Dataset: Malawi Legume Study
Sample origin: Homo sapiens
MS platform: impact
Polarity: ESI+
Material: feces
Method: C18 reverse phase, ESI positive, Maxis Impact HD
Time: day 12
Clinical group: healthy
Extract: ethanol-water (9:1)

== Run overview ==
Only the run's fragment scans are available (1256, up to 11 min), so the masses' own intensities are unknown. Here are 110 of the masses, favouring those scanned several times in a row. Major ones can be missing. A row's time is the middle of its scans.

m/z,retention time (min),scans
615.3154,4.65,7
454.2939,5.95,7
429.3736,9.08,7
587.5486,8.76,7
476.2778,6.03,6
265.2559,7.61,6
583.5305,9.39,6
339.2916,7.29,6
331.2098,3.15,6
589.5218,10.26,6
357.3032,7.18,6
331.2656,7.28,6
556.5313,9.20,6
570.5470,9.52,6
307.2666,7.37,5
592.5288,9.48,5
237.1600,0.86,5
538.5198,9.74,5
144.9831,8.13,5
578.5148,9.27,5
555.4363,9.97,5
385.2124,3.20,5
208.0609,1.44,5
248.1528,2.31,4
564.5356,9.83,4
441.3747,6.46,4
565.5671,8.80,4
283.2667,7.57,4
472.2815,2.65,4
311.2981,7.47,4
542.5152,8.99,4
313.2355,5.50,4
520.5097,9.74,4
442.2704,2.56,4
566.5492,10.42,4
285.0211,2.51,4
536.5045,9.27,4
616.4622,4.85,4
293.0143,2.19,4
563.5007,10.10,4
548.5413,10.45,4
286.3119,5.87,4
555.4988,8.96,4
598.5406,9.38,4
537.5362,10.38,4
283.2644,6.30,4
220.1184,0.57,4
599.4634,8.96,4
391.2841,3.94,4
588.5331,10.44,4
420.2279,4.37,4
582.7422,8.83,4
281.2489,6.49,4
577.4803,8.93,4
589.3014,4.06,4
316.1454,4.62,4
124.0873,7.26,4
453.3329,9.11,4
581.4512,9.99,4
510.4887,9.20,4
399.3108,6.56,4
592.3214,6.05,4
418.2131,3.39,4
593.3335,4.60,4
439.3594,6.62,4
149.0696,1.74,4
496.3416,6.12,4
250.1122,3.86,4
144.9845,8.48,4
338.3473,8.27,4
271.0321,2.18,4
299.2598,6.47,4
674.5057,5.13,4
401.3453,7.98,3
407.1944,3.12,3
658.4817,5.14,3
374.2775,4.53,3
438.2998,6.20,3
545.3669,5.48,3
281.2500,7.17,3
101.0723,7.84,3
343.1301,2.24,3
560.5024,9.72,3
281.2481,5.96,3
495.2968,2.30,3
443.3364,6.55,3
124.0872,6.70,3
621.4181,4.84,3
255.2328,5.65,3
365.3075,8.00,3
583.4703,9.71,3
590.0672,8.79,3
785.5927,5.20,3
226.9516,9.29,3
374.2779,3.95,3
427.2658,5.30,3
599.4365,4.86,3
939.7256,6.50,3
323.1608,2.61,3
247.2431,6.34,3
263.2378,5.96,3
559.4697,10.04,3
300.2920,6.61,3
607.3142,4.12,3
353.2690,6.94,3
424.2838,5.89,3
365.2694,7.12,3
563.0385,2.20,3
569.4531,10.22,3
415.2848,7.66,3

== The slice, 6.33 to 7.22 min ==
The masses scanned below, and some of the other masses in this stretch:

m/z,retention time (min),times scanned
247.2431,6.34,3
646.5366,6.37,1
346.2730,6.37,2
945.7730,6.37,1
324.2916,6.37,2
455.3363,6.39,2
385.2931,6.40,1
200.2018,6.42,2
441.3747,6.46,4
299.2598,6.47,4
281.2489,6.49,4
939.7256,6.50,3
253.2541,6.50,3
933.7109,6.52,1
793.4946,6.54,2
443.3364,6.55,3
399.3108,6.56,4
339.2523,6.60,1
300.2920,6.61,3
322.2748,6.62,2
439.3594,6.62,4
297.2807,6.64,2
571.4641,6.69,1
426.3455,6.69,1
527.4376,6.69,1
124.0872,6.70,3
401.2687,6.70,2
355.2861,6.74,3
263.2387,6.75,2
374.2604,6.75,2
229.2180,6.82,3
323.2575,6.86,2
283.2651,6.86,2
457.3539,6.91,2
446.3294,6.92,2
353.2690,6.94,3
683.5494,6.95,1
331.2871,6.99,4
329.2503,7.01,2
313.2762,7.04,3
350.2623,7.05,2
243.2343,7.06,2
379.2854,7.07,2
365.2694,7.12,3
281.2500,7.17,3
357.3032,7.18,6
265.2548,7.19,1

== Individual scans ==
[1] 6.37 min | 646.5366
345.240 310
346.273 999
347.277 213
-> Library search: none. Tentative formulas, best first: C40H72NO5+, score 0.20.

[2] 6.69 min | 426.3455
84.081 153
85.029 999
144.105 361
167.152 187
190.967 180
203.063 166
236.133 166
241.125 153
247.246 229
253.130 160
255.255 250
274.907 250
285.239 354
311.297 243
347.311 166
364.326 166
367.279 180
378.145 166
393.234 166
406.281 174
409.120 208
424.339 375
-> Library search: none. Formula: undetermined. Small ions: 85.029 C4H5O2+, 84.081 C5H10N+.

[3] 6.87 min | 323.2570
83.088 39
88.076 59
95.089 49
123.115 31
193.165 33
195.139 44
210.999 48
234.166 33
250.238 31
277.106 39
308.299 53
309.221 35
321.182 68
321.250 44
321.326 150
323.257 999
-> Best ion formula, uncertain: C20H35O3+. This scan alone may not settle the call.

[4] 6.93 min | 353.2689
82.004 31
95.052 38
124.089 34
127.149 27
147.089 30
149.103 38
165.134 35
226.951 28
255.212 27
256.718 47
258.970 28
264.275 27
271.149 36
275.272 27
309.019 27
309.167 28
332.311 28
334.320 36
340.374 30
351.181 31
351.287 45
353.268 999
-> Ion formula C21H37O4+; adduct and structure open. This scan alone may not settle the call.

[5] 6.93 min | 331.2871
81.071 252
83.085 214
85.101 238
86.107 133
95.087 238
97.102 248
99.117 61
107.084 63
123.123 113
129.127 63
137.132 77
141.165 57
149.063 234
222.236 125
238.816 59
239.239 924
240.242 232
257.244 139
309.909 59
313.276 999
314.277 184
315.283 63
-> Likely formula C19H38O4 ([M+H]+, ion C19H39O4+). Estimated probability 0.79.
Peak formulas, by exact mass: 83.085 = C6H11+; 85.101 = C6H13+; 97.102 = C7H13+; 99.117 = C7H15+; 107.084 = C8H11+; 129.127 = C8H17O+; 137.132 = C10H17+; 239.239 = C16H31O+ loss of C3H8O3; 313.276 = C19H37O3+ loss of H2O

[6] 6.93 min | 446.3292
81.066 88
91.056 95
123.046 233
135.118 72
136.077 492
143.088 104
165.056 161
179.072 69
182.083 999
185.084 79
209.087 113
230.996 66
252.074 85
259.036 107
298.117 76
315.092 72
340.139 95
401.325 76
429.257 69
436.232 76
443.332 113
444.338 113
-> Best ion formula, uncertain: C27H44NO4+. Much of the strong signal is not assigned to this ion.

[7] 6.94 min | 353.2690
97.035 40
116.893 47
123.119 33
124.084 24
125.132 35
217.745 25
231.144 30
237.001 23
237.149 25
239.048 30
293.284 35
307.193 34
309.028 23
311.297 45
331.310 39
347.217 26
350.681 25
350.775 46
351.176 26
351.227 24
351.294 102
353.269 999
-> Comes out with scan 5, and together they fit one molecule, C19H38O4, as [M+H]+ there and [M+Na]+ here. Without that clue: Best ion formula, uncertain: C21H37O4+. This scan alone may not settle the call.

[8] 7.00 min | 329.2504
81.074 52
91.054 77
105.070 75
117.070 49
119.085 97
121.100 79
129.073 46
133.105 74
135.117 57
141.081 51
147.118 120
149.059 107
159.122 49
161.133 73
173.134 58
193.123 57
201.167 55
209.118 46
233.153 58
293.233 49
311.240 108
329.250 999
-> Best ion formula, uncertain: C22H33O2+.

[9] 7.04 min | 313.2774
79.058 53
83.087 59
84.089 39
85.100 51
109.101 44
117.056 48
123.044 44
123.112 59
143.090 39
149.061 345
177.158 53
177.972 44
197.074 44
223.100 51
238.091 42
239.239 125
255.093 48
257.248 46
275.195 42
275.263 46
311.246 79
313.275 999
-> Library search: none. Formula: undetermined. Small ions: 109.101 C8H13+, 85.100 C6H13+, 83.087 C6H11+.

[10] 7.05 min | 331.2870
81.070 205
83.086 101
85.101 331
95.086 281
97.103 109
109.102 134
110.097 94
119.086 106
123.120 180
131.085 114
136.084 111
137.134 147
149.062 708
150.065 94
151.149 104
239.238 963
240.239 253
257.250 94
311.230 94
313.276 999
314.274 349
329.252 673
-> A weak lead: MG 16:0, C19H38O4, [M+H]+. Estimated probability 0.63.
Peak formulas, by exact mass: 81.070 = C6H9+; 83.086 = C6H11+; 85.101 = C6H13+; 95.086 = C7H11+; 109.102 = C8H13+; 119.086 = C9H11+; 131.085 = C10H11+; 151.149 = C11H19+; 239.238 = C16H31O+ loss of C3H8O3; 313.276 = C19H37O3+ loss of H2O

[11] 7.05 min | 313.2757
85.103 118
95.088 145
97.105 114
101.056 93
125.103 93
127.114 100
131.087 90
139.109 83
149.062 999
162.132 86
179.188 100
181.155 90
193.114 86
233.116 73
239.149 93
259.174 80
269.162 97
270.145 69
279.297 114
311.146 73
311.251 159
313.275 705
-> Ion formula C19H37O3+; adduct and structure open. This scan alone may not settle the call. Much of the strong signal is not assigned to this ion.

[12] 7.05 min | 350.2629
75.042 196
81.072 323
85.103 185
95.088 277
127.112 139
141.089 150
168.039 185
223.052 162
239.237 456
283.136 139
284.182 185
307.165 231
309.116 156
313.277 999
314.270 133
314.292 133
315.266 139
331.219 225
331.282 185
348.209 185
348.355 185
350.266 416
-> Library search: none. Formula: undetermined. Small ions: 127.112 C8H15O+, 85.103 C6H13+.

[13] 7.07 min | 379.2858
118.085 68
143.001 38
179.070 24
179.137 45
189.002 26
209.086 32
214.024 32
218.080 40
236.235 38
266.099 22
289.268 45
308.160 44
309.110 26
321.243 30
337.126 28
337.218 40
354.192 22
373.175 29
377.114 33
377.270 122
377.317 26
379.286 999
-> Best ion formula, uncertain: C23H39O4+. This scan alone may not settle the call.

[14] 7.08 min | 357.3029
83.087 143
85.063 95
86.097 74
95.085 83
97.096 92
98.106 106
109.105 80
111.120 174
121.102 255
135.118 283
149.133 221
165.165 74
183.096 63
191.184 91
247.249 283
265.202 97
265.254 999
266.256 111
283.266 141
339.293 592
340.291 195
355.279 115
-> Ion formula C21H41O4+; adduct and structure open. This scan alone may not settle the call.

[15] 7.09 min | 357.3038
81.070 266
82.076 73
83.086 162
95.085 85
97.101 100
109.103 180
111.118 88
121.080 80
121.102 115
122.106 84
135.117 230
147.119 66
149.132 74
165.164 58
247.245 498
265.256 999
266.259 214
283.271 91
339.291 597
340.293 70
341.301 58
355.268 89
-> Ion formula C21H41O4+; adduct and structure open.

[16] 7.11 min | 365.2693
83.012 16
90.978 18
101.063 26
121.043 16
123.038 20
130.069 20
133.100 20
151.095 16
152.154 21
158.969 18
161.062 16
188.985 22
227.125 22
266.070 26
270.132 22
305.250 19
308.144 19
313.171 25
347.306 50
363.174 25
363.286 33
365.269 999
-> Best ion formula, uncertain: C22H37O4+. This scan alone may not settle the call.

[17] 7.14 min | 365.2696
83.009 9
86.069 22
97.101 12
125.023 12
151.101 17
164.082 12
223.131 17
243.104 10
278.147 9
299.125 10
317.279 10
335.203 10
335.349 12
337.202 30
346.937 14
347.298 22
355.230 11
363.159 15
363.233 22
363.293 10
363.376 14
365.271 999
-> Best ion formula, uncertain: C22H37O4+. This scan alone may not settle the call.

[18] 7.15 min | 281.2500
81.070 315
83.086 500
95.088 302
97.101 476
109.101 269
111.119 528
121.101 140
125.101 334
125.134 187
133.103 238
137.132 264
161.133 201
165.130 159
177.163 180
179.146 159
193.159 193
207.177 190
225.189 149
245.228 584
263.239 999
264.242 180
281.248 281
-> Likely formula C18H32O2 ([M+H]+, ion C18H33O2+). Estimated probability 0.82. Class: Fatty Acyls.
Peak formulas, by exact mass: 81.070 = C6H9+; 83.086 = C6H11+; 97.101 = C7H13+; 109.101 = C8H13+; 121.101 = C9H13+; 133.103 = C10H13+; 137.132 = C10H17+; 177.163 = C13H21+; 193.159 = C13H21O+ loss of C5H12O; 245.228 = C18H29+ loss of 2 H2O; 263.239 = C18H31O+ loss of H2O; 281.248 = C18H33O2+ (precursor)

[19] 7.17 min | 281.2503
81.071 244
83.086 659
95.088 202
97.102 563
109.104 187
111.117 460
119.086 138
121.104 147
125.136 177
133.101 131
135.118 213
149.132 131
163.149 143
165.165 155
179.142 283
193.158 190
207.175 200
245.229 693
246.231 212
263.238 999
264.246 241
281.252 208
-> A weak lead: FA 18:2, C18H32O2, [M+H]+. Estimated probability 0.55.
Peak formulas, by exact mass: 81.071 = C6H9+; 83.086 = C6H11+; 97.102 = C7H13+; 111.117 = C8H15+; 119.086 = C9H11+; 133.101 = C10H13+; 135.118 = C10H15+; 149.132 = C11H17+; 163.149 = C12H19+; 165.165 = C12H21+; 179.142 = C12H19O+; 193.158 = C13H21O+ loss of C5H12O; 207.175 = C14H23O+ loss of C4H10O; 263.238 = C18H31O+ loss of H2O

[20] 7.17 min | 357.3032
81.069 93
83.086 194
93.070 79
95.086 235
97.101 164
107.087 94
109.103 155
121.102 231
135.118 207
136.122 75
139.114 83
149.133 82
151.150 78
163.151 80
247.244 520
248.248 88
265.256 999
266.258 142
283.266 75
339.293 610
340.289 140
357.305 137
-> Best ion formula, uncertain: C21H41O4+. This scan alone may not settle the call.

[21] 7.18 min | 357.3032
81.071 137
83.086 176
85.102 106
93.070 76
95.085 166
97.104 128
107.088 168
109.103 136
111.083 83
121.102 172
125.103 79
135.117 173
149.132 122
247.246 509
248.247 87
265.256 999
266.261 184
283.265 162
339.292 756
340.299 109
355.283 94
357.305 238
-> Ion formula C21H41O4+; adduct and structure open.

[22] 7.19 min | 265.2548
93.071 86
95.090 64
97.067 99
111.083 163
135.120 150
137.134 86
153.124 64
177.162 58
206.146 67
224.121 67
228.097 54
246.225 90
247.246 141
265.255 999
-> Ion formula C18H33O+; adduct and structure open. This scan alone may not settle the call.

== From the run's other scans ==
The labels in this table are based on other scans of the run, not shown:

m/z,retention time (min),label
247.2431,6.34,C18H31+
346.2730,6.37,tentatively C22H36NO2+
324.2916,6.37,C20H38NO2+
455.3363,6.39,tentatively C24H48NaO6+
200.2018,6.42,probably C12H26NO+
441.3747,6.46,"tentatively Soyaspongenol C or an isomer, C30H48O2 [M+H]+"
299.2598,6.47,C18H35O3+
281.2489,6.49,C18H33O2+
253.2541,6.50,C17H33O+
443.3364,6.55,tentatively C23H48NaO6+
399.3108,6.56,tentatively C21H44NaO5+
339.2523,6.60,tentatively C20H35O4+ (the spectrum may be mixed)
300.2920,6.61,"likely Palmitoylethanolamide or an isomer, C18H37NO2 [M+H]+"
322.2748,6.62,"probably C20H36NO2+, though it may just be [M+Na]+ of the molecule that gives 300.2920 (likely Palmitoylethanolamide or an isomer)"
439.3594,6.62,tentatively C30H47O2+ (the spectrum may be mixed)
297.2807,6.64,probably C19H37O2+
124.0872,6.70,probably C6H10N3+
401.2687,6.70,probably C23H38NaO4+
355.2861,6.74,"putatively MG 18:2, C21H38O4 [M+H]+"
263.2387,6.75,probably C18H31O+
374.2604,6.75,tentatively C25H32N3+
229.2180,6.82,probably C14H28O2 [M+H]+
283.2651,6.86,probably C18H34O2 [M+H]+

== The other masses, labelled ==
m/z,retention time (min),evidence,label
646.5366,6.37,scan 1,unknown
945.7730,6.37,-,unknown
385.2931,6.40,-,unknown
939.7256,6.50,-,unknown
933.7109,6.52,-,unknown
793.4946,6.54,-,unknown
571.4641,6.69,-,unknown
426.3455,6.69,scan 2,unknown
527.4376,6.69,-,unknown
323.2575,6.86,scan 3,tentatively C20H35O3+
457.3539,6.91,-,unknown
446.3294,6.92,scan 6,tentatively C27H44NO4+ (the spectrum may be mixed)
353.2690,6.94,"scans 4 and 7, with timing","probably C21H37O4+, though it may just be [M+Na]+ of the molecule that gives 331.2871 (tentatively MG 16:0)"
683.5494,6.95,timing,probably [2M+Na]+ of the molecule that gives 331.2871 (tentatively MG 16:0)
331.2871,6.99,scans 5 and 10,"tentatively MG 16:0, C19H38O4 [M+H]+"
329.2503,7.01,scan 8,tentatively C22H33O2+
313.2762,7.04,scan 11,probably C19H37O3+ (the spectrum may be mixed)
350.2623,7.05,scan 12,unknown
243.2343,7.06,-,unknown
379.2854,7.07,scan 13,tentatively C23H39O4+
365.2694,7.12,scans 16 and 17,tentatively C22H37O4+
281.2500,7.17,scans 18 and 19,"tentatively FA 18:2, C18H32O2 [M+H]+"
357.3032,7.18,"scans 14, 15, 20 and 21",probably C21H41O4+
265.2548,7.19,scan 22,probably C18H33O+

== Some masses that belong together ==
- At 6.99 min, 2 masses probably come from one molecule, tentatively MG 16:0 (C19H38O4): 331.2871 [M+H]+ and 683.5494 [2M+Na]+.